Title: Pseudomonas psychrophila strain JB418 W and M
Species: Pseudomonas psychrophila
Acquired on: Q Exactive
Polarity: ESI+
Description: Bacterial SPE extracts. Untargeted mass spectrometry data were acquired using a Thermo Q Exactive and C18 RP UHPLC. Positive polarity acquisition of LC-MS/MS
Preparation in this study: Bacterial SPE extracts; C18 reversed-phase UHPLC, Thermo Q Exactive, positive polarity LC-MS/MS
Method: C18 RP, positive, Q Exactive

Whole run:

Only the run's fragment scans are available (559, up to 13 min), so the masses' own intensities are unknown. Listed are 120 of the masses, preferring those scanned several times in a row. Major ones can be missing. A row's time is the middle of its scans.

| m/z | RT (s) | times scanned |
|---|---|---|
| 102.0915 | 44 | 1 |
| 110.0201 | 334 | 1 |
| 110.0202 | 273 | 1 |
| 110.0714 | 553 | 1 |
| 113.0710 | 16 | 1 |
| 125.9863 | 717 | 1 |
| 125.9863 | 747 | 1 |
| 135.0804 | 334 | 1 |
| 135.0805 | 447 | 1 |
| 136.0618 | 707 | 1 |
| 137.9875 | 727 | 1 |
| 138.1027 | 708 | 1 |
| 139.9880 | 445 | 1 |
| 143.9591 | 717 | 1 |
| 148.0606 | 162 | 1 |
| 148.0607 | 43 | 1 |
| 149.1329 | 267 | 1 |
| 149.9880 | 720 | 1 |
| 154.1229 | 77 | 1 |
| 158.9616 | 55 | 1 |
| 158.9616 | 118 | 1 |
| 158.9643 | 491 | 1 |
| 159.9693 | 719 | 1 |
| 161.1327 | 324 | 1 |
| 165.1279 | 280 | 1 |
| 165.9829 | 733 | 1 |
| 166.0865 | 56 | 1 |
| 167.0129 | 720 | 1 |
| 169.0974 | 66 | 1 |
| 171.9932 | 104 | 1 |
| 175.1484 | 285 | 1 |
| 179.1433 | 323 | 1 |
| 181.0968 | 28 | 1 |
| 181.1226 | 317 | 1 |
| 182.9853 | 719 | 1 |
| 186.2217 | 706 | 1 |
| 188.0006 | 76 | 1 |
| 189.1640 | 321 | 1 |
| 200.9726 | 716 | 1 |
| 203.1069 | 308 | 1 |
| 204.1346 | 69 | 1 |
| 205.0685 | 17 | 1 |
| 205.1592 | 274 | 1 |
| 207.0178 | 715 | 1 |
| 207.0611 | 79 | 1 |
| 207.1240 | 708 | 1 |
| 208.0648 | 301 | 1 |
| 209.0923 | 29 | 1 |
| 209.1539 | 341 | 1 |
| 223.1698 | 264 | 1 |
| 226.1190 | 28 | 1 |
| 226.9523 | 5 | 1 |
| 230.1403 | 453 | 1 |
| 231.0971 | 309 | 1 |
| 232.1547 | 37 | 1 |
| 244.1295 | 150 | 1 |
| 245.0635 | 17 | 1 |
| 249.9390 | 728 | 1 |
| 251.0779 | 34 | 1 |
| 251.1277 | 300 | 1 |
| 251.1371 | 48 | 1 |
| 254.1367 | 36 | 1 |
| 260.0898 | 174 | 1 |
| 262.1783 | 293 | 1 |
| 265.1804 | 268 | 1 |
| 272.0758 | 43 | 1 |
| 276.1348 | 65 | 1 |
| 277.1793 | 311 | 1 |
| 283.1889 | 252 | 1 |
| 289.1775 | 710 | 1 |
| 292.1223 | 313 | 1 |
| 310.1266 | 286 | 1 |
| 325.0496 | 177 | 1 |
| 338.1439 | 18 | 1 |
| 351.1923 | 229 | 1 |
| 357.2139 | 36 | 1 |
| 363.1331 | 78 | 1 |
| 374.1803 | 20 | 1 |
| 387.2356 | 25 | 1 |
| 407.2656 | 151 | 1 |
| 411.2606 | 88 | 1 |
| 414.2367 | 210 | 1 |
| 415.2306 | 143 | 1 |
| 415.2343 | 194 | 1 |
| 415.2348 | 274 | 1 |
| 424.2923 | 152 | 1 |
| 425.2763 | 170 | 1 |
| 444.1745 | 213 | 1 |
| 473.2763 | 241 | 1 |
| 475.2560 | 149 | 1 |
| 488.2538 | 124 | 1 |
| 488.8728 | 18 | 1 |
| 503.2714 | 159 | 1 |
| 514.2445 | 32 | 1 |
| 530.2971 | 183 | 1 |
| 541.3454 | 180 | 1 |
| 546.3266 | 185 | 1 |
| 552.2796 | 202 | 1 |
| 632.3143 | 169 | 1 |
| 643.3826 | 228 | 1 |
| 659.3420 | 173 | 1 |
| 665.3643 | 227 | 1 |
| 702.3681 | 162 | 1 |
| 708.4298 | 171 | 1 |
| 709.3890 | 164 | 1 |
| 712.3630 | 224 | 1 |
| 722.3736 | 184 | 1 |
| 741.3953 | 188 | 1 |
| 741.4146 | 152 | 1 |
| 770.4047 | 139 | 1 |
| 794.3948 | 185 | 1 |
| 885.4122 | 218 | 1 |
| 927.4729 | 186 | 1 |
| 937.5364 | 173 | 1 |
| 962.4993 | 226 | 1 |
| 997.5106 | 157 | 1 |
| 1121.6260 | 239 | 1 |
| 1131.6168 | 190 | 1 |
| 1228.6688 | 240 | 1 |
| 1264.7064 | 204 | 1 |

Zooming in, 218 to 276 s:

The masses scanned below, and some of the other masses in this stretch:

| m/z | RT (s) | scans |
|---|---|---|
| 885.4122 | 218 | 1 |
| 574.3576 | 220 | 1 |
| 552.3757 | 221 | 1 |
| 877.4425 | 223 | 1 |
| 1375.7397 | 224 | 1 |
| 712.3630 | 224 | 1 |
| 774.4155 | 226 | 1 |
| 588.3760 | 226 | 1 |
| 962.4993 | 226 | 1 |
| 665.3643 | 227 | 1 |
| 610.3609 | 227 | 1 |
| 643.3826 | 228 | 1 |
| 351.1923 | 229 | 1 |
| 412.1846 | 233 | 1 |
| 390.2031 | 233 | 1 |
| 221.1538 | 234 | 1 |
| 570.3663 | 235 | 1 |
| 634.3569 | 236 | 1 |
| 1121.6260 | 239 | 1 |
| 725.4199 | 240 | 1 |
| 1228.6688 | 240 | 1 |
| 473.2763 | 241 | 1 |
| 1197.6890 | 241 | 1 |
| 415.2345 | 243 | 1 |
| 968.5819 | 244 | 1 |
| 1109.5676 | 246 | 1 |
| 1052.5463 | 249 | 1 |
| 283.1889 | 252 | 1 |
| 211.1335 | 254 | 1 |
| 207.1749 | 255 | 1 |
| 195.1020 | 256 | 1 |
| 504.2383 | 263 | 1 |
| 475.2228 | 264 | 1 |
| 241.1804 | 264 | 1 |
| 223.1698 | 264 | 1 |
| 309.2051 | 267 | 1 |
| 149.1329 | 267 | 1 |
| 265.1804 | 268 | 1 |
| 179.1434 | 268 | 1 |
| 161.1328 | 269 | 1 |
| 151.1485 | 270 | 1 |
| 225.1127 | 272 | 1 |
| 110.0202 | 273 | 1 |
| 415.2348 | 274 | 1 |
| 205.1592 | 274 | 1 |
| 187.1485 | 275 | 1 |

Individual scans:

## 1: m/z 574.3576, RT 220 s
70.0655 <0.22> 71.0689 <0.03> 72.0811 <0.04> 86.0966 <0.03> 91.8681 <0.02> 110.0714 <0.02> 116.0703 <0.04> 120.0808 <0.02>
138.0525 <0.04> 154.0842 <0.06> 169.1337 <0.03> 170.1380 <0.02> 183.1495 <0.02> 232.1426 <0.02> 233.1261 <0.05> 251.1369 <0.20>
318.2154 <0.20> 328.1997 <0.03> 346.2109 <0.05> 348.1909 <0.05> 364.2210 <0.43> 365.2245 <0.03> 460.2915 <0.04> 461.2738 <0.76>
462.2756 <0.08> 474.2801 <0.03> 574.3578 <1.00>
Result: Ion C28H49N5NaO6+, likely [M+Na]+ of C28H49N5O6; structure open. Confidence 0.91.
Assigned peaks: 574.3578 C28H49N5NaO6+ precursor | 461.2738 C22H38N4NaO5+ | 364.2210 C17H31N3NaO4+ | 346.2109 C17H29N3NaO3+ | 318.2154 C16H29N3NaO2+ | 251.1369 C11H20N2NaO3+ | 233.1261 C11H18N2NaO2+ | 154.0842 C6H13NNaO2+ | 138.0525 C5H9NNaO2+ | 116.0703 C5H10NO2+ | 86.0966 C5H12N+ | 72.0811 C4H10N+ | 70.0655 C4H8N+
Ranked candidates for C28H49N5O6 [M+Na]+: CCC(C)C(N)C(=O)N1CCCC1C(=O)NC(C(=O)N1CCCC1C(=O)NC(C(=O)O)C(C)CC)C(C)CC (in silico), p=0.14 | CC(C)CC(N)C(=O)N1CCCC1C(=O)NC(CC(C)C)C(=O)N1CCCC1C(=O)NC(CC(C)C)C(=O)O, p=0.07 | not listed, p=0.79

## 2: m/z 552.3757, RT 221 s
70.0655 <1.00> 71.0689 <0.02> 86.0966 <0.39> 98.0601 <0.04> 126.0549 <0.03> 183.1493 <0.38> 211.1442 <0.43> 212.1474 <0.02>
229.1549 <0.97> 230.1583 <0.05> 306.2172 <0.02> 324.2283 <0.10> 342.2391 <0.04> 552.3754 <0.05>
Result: Appears at about the same time as scan 1, and together they fit one molecule, C28H49N5O6, as [M+Na]+ there and [M+H]+ here. So this ion is probably C28H50N5O6+.
Assigned peaks: 552.3754 C28H50N5O6+ precursor | 324.2283 C17H30N3O3+ | 229.1549 C11H21N2O3+ | 211.1442 C11H19N2O2+ | 183.1493 C10H19N2O+ | 86.0966 C5H12N+ | 70.0655 C4H8N+
Ranked candidates for C28H49N5O6 [M+H]+: CC(C)CC(N)C(=O)N1CCCC1C(=O)NC(CC(C)C)C(=O)N1CCCC1C(=O)NC(CC(C)C)C(=O)O, p=0.22 | CCC(C)C(N)C(=O)N1CCCC1C(=O)NC(C(=O)N1CCCC1C(=O)NC(C(=O)O)C(C)CC)C(C)CC (in silico), p=0.14 | not listed, p=0.64

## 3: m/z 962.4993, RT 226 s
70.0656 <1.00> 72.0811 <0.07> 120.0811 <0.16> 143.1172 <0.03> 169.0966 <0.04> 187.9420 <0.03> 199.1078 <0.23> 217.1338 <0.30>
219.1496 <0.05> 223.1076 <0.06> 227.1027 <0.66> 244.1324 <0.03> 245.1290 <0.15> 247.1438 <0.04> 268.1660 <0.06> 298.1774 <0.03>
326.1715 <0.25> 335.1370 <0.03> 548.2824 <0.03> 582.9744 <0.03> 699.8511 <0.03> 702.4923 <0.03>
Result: Ion C48H68N9O12+, likely [M+H]+ of C48H67N9O12; structure open. Confidence 0.91.
Assigned peaks: 326.1715 C15H24N3O5+ | 268.1660 C13H22N3O3+ | 247.1438 C14H19N2O2+ | 245.1290 C14H17N2O2+ | 227.1027 C10H15N2O4+ | 223.1076 C11H15N2O3+ | 219.1496 C13H19N2O+ | 217.1338 C13H17N2O+ | 199.1078 C9H15N2O3+ | 120.0811 C8H10N+ | 72.0811 C4H10N+ | 70.0656 C4H8N+
Ranked candidates for C48H67N9O12 [M+H]+: CC(NC(=O)C(N)C(C)C)C(=O)N1CCCC1C(=O)NC(Cc1ccccc1)C(=O)N1CCCC1C(=O)NC(CCC(=O)O)C(=O)NC(C(=O)NC(Cc1ccccc1)C(=O)NCC(=O)O)C(C)C (in silico), p=0.10 | not listed, p=0.90

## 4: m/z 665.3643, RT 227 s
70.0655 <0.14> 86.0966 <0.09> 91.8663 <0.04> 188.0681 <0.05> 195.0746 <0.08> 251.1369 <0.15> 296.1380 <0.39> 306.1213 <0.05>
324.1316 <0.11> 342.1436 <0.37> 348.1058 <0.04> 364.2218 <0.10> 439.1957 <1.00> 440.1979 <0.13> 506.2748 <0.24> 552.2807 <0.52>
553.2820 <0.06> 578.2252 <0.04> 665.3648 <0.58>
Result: Ion C33H50N6NaO7+, likely [M+Na]+ of C33H50N6O7; structure open. Confidence 0.99. Class: Polypeptides.
Assigned peaks: 665.3648 C33H50N6NaO7+ precursor | 552.2807 C27H39N5NaO6+ | 506.2748 C26H37N5NaO4+ | 439.1957 C21H28N4NaO5+ | 364.2218 C17H31N3NaO4+ | 342.1436 C16H21N3NaO4+ | 306.1213 C16H17N3NaO2+ | 296.1380 C15H19N3NaO2+ | 251.1369 C11H20N2NaO3+ | 195.0746 C7H12N2NaO3+ | 188.0681 C9H11NNaO2+ | 86.0966 C5H12N+ | 70.0655 C4H8N+
Ranked candidates for C33H50N6O7 [M+Na]+: CCC(C)C(NC(=O)C1CCCN1C(=O)C(Cc1ccccc1)NC(=O)C1CCCN1C(=O)CN)C(=O)NC(CC(C)C)C(=O)O, p=0.07 | CCC(C)C(NC(=O)C(NC(=O)C1CCCN1C(=O)C(Cc1ccccc1)NC(=O)C1CCCN1C(=O)CN)C(C)CC)C(=O)O, p=0.04 | not listed, p=0.89

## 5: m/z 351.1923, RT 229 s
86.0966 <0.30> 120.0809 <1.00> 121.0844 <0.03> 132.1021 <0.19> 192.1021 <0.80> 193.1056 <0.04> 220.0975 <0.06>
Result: Ion C18H27N2O5+, likely [M+H]+ of C18H26N2O5; structure open. Confidence 1.00. Class: Carboxylic acids and derivatives.
Assigned peaks: 220.0975 C12H14NO3+ | 192.1021 C11H14NO2+ | 132.1021 C6H14NO2+ | 120.0809 C8H10N+ | 86.0966 C5H12N+

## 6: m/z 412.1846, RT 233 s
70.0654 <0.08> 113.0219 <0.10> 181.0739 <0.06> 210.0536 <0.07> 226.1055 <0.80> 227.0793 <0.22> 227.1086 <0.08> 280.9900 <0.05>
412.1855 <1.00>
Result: Ion C20H27N3NaO5+, likely [M+Na]+ of C20H27N3O5; structure open. Confidence 0.98. Class: Carboxylic acids and derivatives.
Assigned peaks: 412.1855 C20H27N3NaO5+ precursor | 227.0793 C11H12N2NaO2+ | 226.1055 C9H17NNaO4+ | 210.0536 C11H9NNaO2+ | 181.0739 C10H10N2Na+ | 70.0654 C4H8N+
Ranked candidates for C20H27N3O5 [M+Na]+: CC(C)CC(NC(=O)C(C)O)C(=O)NC(Cc1c[nH]c2ccccc12)C(=O)O (in silico), p=0.13 | CCC(C)C(NC(=O)C(C)O)C(=O)NC(Cc1c[nH]c2ccccc12)C(=O)O (in silico), p=0.05 | not listed, p=0.82

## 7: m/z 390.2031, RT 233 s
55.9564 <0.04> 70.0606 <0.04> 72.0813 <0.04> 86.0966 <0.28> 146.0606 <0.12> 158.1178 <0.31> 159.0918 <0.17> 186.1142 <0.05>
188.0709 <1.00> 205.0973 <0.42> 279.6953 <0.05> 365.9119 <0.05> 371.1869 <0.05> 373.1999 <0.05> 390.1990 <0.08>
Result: Appears at about the same time as scan 6, and together they fit one molecule, C20H27N3O5, as [M+Na]+ there and [M+H]+ here. That would make the ion C20H28N3O5+.
Assigned peaks: 390.1990 C20H28N3O5+ precursor | 205.0973 C11H13N2O2+ | 188.0709 C11H10NO2+ | 159.0918 C10H11N2+ | 158.1178 C8H16NO2+ | 146.0606 C9H8NO+ | 86.0966 C5H12N+

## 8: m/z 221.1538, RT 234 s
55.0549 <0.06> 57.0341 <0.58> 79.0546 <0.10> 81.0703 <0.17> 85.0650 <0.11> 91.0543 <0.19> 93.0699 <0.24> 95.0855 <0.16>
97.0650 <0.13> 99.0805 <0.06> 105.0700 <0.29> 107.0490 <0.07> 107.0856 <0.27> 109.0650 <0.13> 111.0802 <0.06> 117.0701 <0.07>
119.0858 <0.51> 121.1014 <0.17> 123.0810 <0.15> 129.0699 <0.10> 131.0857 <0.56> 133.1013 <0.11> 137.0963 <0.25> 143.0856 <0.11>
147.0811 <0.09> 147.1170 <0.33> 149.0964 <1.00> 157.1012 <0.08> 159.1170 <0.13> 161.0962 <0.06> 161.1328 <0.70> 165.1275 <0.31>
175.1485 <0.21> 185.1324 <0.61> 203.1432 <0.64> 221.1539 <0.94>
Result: Ion formula C14H21O2+; adduct and structure open. Confidence 1.00.
Assigned peaks: 221.1539 C14H21O2+ precursor | 203.1432 C14H19O+ loss of H2O | 185.1324 C14H17+ loss of 2 H2O | 175.1485 C13H19+ loss of CH2O2 | 165.1275 C11H17O+ loss of C3H4O | 161.1328 C12H17+ loss of C2H4O2 | 161.0962 C11H13O+ loss of C3H8O | 159.1170 C12H15+ loss of C2H6O2 | 157.1012 C12H13+ | 149.0964 C10H13O+ loss of C4H8O | 147.1170 C11H15+ loss of C3H6O2 | 147.0811 C10H11O+ loss of C4H10O | 143.0856 C11H11+ | 137.0963 C9H13O+ loss of C5H8O | 133.1013 C10H13+ loss of C4H8O2 | 131.0857 C10H11+ loss of C4H10O2 | 123.0810 C8H11O+ loss of C6H10O | 121.1014 C9H13+ | 119.0858 C9H11+ | 117.0701 C9H9+ | 111.0802 C7H11O+ | 109.0650 C7H9O+ | 107.0856 C8H11+ | 107.0490 C7H7O+ | 105.0700 C8H9+ | 99.0805 C6H11O+ | 97.0650 C6H9O+ | 95.0855 C7H11+ | 93.0699 C7H9+ | 91.0543 C7H7+ | 85.0650 C5H9O+ | 81.0703 C6H9+ | 79.0546 C6H7+ | 57.0341 C3H5O+ | 55.0549 C4H7+

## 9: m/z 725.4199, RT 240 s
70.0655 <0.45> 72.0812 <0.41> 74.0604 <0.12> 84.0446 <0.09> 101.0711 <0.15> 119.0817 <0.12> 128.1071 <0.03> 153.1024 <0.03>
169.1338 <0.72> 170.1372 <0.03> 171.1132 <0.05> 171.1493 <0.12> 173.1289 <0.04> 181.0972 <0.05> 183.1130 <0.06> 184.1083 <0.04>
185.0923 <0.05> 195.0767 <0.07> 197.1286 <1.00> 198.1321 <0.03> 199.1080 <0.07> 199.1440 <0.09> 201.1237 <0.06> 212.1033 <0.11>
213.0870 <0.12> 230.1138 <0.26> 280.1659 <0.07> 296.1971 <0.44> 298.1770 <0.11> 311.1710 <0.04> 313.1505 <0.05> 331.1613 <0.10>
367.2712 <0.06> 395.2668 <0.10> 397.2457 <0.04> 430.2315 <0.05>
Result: Ion C33H57N8O10+, likely [M+H]+ of C33H56N8O10; structure open. Confidence 0.93.
Assigned peaks: 367.2712 C19H35N4O3+ | 331.1613 C13H23N4O6+ | 296.1971 C15H26N3O3+ | 280.1659 C14H22N3O3+ | 230.1138 C9H16N3O4+ | 213.0870 C9H13N2O4+ | 212.1033 C9H14N3O3+ | 201.1237 C9H17N2O3+ | 199.1440 C10H19N2O2+ | 199.1080 C9H15N2O3+ | 197.1286 C10H17N2O2+ | 195.0767 C9H11N2O3+ | 185.0923 C8H13N2O3+ | 184.1083 C8H14N3O2+ | 183.1130 C9H15N2O2+ | 181.0972 C9H13N2O2+ | 171.1493 C9H19N2O+ | 171.1132 C8H15N2O2+ | 169.1338 C9H17N2O+ | 119.0817 C4H11N2O2+ | 101.0711 C4H9N2O+ | 84.0446 C4H6NO+ | 74.0604 C3H8NO+ | 72.0812 C4H10N+ | 70.0655 C4H8N+

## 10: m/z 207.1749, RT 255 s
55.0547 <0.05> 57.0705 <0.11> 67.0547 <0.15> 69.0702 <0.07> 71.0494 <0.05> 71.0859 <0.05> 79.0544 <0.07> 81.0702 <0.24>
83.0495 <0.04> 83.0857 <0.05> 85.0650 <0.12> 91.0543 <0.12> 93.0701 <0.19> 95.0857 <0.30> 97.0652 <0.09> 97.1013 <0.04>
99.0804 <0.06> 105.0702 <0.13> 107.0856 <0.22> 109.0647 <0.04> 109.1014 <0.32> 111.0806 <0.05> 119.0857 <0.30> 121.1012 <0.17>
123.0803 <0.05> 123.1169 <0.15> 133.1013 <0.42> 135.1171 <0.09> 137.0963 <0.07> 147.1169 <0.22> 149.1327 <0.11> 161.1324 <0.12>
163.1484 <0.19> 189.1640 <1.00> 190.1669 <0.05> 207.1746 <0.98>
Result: Ion formula C14H23O+; adduct and structure open. Confidence 1.00.
Assigned peaks: 207.1746 C14H23O+ precursor | 189.1640 C14H21+ loss of H2O | 163.1484 C12H19+ loss of C2H4O | 161.1324 C12H17+ loss of C2H6O | 149.1327 C11H17+ loss of C3H6O | 147.1169 C11H15+ loss of C3H8O | 137.0963 C9H13O+ loss of C5H10 | 135.1171 C10H15+ loss of C4H8O | 133.1013 C10H13+ loss of C4H10O | 123.1169 C9H15+ loss of C5H8O | 123.0803 C8H11O+ loss of C6H12 | 121.1012 C9H13+ loss of C5H10O | 119.0857 C9H11+ loss of C5H12O | 111.0806 C7H11O+ loss of C7H12 | 109.1014 C8H13+ loss of C6H10O | 107.0856 C8H11+ | 105.0702 C8H9+ | 99.0804 C6H11O+ | 97.0652 C6H9O+ | 95.0857 C7H11+ | 93.0701 C7H9+ | 91.0543 C7H7+ | 85.0650 C5H9O+ | 83.0857 C6H11+ | 81.0702 C6H9+ | 79.0544 C6H7+ | 71.0859 C5H11+ | 71.0494 C4H7O+ | 69.0702 C5H9+ | 67.0547 C5H7+ | 57.0705 C4H9+ | 55.0547 C4H7+

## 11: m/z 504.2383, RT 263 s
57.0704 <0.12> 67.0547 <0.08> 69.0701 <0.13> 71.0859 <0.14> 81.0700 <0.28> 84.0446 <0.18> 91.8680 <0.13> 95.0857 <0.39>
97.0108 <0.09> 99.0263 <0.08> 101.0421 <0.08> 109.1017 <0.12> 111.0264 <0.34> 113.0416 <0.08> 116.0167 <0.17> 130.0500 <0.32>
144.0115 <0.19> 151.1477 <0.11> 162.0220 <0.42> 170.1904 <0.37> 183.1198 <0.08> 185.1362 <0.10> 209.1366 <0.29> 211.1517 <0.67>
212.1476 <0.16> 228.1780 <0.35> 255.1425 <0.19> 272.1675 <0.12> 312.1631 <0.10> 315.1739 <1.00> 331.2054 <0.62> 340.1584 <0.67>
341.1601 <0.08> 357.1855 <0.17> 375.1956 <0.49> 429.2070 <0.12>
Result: Ion C22H38N3O8S+, likely [M+H]+ of C22H37N3O8S; structure open. Confidence 0.95. Class: Carboxylic acids and derivatives.
Assigned peaks: 429.2070 C20H33N2O6S+ loss of C2H5NO2 | 375.1956 C17H31N2O5S+ | 357.1855 C17H29N2O4S+ | 340.1584 C17H26NO4S+ | 331.2054 C16H31N2O3S+ | 315.1739 C15H27N2O3S+ | 312.1631 C16H26NO3S+ | 272.1675 C14H26NO2S+ | 255.1425 C14H23O2S+ | 228.1780 C13H26NS+ | 212.1476 C12H22NS+ | 211.1517 C13H23S+ | 209.1366 C13H21S+ | 185.1362 C11H21S+ | 183.1198 C11H19S+ | 170.1904 C11H24N+ | 162.0220 C5H8NO3S+ | 151.1477 C11H19+ | 144.0115 C5H6NO2S+ | 130.0500 C5H8NO3+ | 116.0167 C4H6NOS+ | 113.0416 C6H9S+ | 111.0264 C6H7S+ | 109.1017 C8H13+ | 101.0421 C5H9S+ | 99.0263 C5H7S+ | 97.0108 C5H5S+ | 95.0857 C7H11+ | 84.0446 C4H6NO+ | 81.0700 C6H9+ | 71.0859 C5H11+ | 69.0701 C5H9+ | 67.0547 C5H7+ | 57.0704 C4H9+

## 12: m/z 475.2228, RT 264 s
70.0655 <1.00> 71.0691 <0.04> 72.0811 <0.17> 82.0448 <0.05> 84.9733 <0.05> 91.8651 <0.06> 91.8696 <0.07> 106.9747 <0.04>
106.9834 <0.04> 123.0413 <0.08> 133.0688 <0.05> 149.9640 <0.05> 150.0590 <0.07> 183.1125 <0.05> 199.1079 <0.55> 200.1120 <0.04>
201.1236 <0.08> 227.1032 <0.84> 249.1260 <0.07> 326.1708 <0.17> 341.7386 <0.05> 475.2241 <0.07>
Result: Ion C20H35N4O7S+, likely [M+H]+ of C20H34N4O7S; structure open. Confidence 0.97. Class: Polypeptides.
Assigned peaks: 475.2241 C20H35N4O7S+ precursor | 326.1708 C15H24N3O5+ | 227.1032 C10H15N2O4+ | 201.1236 C9H17N2O3+ | 199.1079 C9H15N2O3+ | 183.1125 C9H15N2O2+ | 150.0590 C5H12NO2S+ | 133.0688 C6H13OS+ | 72.0811 C4H10N+ | 70.0655 C4H8N+
Ranked candidates for C20H34N4O7S [M+H]+: CSCCC(NC(=O)C(NC(=O)C(CCC(=O)O)NC(=O)C1CCCN1)C(C)C)C(=O)O (in silico), p=0.21 | not listed, p=0.79

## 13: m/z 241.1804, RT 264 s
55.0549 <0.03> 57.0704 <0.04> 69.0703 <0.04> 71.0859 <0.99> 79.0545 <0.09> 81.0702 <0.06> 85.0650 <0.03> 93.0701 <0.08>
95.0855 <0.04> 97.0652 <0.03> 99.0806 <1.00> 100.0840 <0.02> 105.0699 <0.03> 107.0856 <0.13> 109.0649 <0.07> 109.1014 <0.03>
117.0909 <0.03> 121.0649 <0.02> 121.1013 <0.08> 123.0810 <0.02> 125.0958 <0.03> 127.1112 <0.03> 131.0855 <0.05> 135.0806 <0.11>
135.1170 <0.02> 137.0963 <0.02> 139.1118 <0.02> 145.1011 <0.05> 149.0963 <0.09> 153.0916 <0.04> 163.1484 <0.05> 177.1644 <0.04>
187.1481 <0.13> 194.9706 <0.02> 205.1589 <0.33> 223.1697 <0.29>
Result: A weak lead: FA 14:2;O, C14H24O3, [M+H]+. Confidence 0.58.
Assigned peaks: 223.1697 C14H23O2+ loss of H2O | 205.1589 C14H21O+ loss of 2 H2O | 187.1481 C14H19+ loss of 3 H2O | 177.1644 C13H21+ loss of CH2O2 + H2O | 163.1484 C12H19+ loss of C2H6O3 | 145.1011 C11H13+ | 131.0855 C10H11+ | 121.1013 C9H13+ | 109.0649 C7H9O+ | 107.0856 C8H11+ | 99.0806 C6H11O+ | 93.0701 C7H9+ | 81.0702 C6H9+ | 79.0545 C6H7+ | 71.0859 C5H11+ | 57.0704 C4H9+

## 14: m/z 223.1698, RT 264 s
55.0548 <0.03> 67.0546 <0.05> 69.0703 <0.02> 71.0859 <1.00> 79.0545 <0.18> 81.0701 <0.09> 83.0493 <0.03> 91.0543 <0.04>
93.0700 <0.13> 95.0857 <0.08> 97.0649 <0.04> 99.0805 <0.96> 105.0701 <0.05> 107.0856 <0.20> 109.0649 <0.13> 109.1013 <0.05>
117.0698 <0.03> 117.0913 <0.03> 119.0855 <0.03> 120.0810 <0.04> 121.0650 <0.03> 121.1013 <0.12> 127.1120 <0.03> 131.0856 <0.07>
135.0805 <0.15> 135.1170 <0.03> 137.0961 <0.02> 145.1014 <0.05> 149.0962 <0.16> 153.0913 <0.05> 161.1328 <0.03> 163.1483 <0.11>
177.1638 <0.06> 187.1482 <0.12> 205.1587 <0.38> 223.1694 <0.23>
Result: Comes out with scan 13, and together they fit one molecule, C14H24O3, as [M+H]+ there and [M+H-H2O]+ here. The ion is then C14H23O2+.
Assigned peaks: 223.1694 C14H23O2+ precursor | 205.1587 C14H21O+ loss of H2O | 187.1482 C14H19+ loss of 2 H2O | 177.1638 C13H21+ loss of CH2O2 | 163.1483 C12H19+ loss of C2H4O2 | 153.0913 C9H13O2+ loss of C5H10 | 149.0962 C10H13O+ loss of C4H10O | 145.1014 C11H13+ | 135.0805 C9H11O+ loss of C5H12O | 121.1013 C9H13+ | 109.1013 C8H13+ | 109.0649 C7H9O+ | 107.0856 C8H11+ | 105.0701 C8H9+ | 99.0805 C6H11O+ | 97.0649 C6H9O+ | 95.0857 C7H11+ | 93.0700 C7H9+ | 91.0543 C7H7+ | 81.0701 C6H9+ | 79.0545 C6H7+ | 71.0859 C5H11+ | 67.0546 C5H7+

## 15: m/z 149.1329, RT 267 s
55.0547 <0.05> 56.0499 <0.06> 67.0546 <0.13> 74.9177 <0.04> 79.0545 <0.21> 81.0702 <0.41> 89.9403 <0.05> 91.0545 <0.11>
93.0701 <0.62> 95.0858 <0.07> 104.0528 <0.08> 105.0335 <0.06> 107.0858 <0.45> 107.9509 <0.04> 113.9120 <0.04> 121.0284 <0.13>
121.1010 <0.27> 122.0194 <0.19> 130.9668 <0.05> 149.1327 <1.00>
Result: Ion formula C11H17+; adduct and structure open. Confidence 1.00.
Assigned peaks: 149.1327 C11H17+ precursor | 121.1010 C9H13+ loss of C2H4 | 107.0858 C8H11+ loss of C3H6 | 95.0858 C7H11+ loss of C4H6 | 93.0701 C7H9+ loss of C4H8 | 91.0545 C7H7+ loss of C4H10 | 81.0702 C6H9+ loss of C5H8 | 79.0545 C6H7+ loss of C5H10 | 67.0546 C5H7+ loss of C6H10 | 55.0547 C4H7+ loss of C7H10

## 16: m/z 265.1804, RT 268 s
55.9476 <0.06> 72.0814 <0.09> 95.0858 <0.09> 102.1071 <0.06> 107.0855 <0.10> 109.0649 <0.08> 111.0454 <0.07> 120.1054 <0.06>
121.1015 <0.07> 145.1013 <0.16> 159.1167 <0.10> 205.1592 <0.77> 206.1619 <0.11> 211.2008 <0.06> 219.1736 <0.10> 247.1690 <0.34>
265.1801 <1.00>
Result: Ion formula C16H25O3+; adduct and structure open. Confidence 0.97.
Assigned peaks: 265.1801 C16H25O3+ precursor | 247.1690 C16H23O2+ loss of H2O | 205.1592 C14H21O+ loss of C2H4O2 | 159.1167 C12H15+ | 145.1013 C11H13+ | 121.1015 C9H13+ | 109.0649 C7H9O+ | 107.0855 C8H11+ | 95.0858 C7H11+

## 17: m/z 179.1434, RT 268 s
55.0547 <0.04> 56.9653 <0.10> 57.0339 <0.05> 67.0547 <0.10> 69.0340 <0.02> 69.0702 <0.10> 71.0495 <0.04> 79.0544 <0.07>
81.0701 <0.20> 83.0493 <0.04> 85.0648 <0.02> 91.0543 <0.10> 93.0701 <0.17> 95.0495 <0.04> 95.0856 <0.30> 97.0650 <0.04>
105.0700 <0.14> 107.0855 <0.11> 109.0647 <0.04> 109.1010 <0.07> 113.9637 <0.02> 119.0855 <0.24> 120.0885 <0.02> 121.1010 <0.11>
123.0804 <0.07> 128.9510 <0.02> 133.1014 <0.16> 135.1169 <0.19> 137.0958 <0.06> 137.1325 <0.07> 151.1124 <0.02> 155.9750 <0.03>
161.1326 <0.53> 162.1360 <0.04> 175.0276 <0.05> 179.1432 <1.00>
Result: Level 3: related to the [M+H-2H2O]+ ion of 12-Hydroxy lauric acid, O=C(O)CCCCCCCCCCCO, with -H2 (-2.0157 Da). Ion formula C12H19O+. The scaffold is a hypothesis.
Assigned peaks: 179.1432 C12H19O+ precursor | 161.1326 C12H17+ loss of H2O | 137.1325 C10H17+ loss of C2H2O | 137.0958 C9H13O+ loss of C3H6 | 135.1169 C10H15+ loss of C2H4O | 133.1014 C10H13+ loss of C2H6O | 123.0804 C8H11O+ loss of C4H8 | 121.1010 C9H13+ loss of C3H6O | 119.0855 C9H11+ loss of C3H8O | 109.1010 C8H13+ loss of C4H6O | 109.0647 C7H9O+ loss of C5H10 | 107.0855 C8H11+ loss of C4H8O | 105.0700 C8H9+ loss of C4H10O | 97.0650 C6H9O+ loss of C6H10 | 95.0856 C7H11+ loss of C5H8O | 95.0495 C6H7O+ loss of C6H12 | 93.0701 C7H9+ loss of C5H10O | 91.0543 C7H7+ loss of C5H12O | 85.0648 C5H9O+ loss of C7H10 | 83.0493 C5H7O+ loss of C7H12 | 81.0701 C6H9+ loss of C6H10O | 79.0544 C6H7+ | 71.0495 C4H7O+ | 69.0702 C5H9+ | 69.0340 C4H5O+ | 67.0547 C5H7+ | 57.0339 C3H5O+ | 55.0547 C4H7+

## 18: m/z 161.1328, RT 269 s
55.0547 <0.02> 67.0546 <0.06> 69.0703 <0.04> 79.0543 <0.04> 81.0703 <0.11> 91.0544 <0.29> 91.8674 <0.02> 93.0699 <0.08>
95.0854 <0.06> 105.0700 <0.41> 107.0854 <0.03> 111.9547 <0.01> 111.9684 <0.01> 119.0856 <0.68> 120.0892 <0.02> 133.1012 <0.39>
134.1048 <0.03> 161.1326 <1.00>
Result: Ion formula C12H17+; adduct and structure open. Confidence 0.99.
Assigned peaks: 161.1326 C12H17+ precursor | 133.1012 C10H13+ loss of C2H4 | 119.0856 C9H11+ loss of C3H6 | 105.0700 C8H9+ loss of C4H8 | 95.0854 C7H11+ loss of C5H6 | 93.0699 C7H9+ loss of C5H8 | 91.0544 C7H7+ loss of C5H10 | 81.0703 C6H9+ loss of C6H8 | 79.0543 C6H7+ loss of C6H10 | 69.0703 C5H9+ loss of C7H8 | 67.0546 C5H7+ loss of C7H10

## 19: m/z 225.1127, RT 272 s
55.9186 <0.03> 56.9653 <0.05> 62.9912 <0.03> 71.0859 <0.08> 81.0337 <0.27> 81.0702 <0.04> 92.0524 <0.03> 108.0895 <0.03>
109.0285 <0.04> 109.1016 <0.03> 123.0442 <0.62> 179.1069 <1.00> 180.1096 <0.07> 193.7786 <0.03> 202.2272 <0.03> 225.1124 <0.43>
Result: Ion C12H17O4+, likely [M+H]+ of C12H16O4; structure open. Confidence 0.98.
Assigned peaks: 225.1124 C12H17O4+ precursor | 179.1069 C11H15O2+ loss of CH2O2 | 123.0442 C7H7O2+ | 81.0702 C6H9+ | 81.0337 C5H5O+ | 71.0859 C5H11+

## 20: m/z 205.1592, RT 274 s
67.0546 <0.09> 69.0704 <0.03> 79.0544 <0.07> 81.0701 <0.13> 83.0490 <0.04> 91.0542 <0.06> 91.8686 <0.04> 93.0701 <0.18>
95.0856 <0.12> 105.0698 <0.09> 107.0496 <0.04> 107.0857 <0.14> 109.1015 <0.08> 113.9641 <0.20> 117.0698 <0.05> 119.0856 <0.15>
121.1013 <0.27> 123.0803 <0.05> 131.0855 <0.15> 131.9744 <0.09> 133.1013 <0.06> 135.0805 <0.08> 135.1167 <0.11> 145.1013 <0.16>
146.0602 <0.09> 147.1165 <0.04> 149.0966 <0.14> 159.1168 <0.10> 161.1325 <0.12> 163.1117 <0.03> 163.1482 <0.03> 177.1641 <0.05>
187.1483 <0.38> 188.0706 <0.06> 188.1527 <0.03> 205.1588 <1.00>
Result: Ion formula C14H21O+; adduct and structure open. Confidence 1.00.
Assigned peaks: 205.1588 C14H21O+ precursor | 187.1483 C14H19+ loss of H2O | 177.1641 C13H21+ loss of CO | 163.1482 C12H19+ loss of C2H2O | 163.1117 C11H15O+ loss of C3H6 | 161.1325 C12H17+ loss of C2H4O | 159.1168 C12H15+ loss of C2H6O | 149.0966 C10H13O+ loss of C4H8 | 147.1165 C11H15+ loss of C3H6O | 145.1013 C11H13+ loss of C3H8O | 135.1167 C10H15+ loss of C4H6O | 135.0805 C9H11O+ loss of C5H10 | 133.1013 C10H13+ loss of C4H8O | 131.0855 C10H11+ loss of C4H10O | 123.0803 C8H11O+ loss of C6H10 | 121.1013 C9H13+ loss of C5H8O | 119.0856 C9H11+ loss of C5H10O | 117.0698 C9H9+ loss of C5H12O | 109.1015 C8H13+ loss of C6H8O | 107.0857 C8H11+ loss of C6H10O | 107.0496 C7H7O+ loss of C7H14 | 105.0698 C8H9+ | 95.0856 C7H11+ | 93.0701 C7H9+ | 91.0542 C7H7+ | 83.0490 C5H7O+ | 81.0701 C6H9+ | 79.0544 C6H7+ | 69.0704 C5H9+ | 67.0546 C5H7+

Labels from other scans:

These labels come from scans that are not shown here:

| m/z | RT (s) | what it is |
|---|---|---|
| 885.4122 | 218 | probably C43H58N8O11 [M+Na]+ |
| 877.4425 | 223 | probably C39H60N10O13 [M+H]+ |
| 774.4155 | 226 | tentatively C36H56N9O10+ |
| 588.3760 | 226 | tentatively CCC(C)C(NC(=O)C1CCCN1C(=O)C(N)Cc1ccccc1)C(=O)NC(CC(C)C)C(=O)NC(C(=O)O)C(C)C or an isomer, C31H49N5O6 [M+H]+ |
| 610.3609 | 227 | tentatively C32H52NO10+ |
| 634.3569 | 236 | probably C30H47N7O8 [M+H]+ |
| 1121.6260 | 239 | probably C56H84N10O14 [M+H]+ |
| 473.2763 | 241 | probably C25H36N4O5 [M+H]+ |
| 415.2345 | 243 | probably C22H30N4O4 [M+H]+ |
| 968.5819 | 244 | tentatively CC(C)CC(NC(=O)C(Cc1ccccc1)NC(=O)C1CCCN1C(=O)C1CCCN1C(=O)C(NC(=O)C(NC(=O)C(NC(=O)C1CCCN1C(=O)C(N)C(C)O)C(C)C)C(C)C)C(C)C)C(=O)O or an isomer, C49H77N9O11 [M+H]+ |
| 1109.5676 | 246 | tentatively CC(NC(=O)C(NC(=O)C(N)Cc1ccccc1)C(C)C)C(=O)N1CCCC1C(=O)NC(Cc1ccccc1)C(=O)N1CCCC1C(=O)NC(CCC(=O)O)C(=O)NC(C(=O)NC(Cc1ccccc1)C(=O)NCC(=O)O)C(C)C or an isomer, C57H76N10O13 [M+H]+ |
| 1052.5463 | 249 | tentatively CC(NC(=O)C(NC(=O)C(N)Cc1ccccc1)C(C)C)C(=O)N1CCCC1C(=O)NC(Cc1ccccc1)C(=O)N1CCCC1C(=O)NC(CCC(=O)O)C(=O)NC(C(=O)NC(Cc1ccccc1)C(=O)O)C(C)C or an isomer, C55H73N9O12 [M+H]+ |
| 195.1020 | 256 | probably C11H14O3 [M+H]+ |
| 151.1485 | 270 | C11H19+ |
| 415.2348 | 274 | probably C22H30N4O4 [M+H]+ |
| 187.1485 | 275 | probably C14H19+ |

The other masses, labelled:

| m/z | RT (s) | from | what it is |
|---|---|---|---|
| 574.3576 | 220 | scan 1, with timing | probably [M+Na]+ of the molecule that gives 552.3757 (C28H49N5O6) |
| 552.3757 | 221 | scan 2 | probably C28H49N5O6 [M+H]+ |
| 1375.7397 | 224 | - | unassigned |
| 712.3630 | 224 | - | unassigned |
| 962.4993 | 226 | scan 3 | probably C48H67N9O12 [M+H]+ |
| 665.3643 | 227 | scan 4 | probably C33H50N6O7 [M+Na]+ |
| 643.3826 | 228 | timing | probably [M+H]+ of the molecule that gives 665.3643 (C33H50N6O7) |
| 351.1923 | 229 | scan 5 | probably C18H26N2O5 [M+H]+ |
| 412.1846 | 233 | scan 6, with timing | probably [M+Na]+ of the molecule that gives 390.2031 (C20H27N3O5) |
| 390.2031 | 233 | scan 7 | probably C20H27N3O5 [M+H]+ |
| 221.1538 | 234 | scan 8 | C14H21O2+ |
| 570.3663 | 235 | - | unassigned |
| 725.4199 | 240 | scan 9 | probably C33H56N8O10 [M+H]+ |
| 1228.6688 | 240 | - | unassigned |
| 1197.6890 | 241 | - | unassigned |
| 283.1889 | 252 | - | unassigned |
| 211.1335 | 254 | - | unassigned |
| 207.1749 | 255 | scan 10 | C14H23O+ |
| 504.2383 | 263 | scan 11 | probably C22H37N3O8S [M+H]+ |
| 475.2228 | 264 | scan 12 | probably C20H34N4O7S [M+H]+ |
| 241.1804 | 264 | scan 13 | tentatively FA 14:2;O, C14H24O3 [M+H]+ |
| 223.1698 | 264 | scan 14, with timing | probably [M+H-H2O]+ of the molecule that gives 241.1804 (tentatively FA 14:2;O) |
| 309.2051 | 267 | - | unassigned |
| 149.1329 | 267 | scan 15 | C11H17+ |
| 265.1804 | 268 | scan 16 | C16H25O3+ |
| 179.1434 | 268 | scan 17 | C12H19O+ |
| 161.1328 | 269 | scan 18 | C12H17+ |
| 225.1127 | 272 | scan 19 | probably C12H16O4 [M+H]+ |
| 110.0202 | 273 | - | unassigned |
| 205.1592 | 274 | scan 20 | C14H21O+ |

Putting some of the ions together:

- At 221 s, 2 masses probably come from one molecule, C28H49N5O6: 552.3757 [M+H]+ and 574.3576 [M+Na]+.
- At 227 s, 2 masses probably come from one molecule, C33H50N6O7: 665.3643 [M+Na]+ and 643.3826 [M+H]+.
- At 233 s, 2 masses probably come from one molecule, C20H27N3O5: 390.2031 [M+H]+ and 412.1846 [M+Na]+.
- At 264 s, 2 masses probably come from one molecule, tentatively FA 14:2;O (C14H24O3): 241.1804 [M+H]+ and 223.1698 [M+H-H2O]+.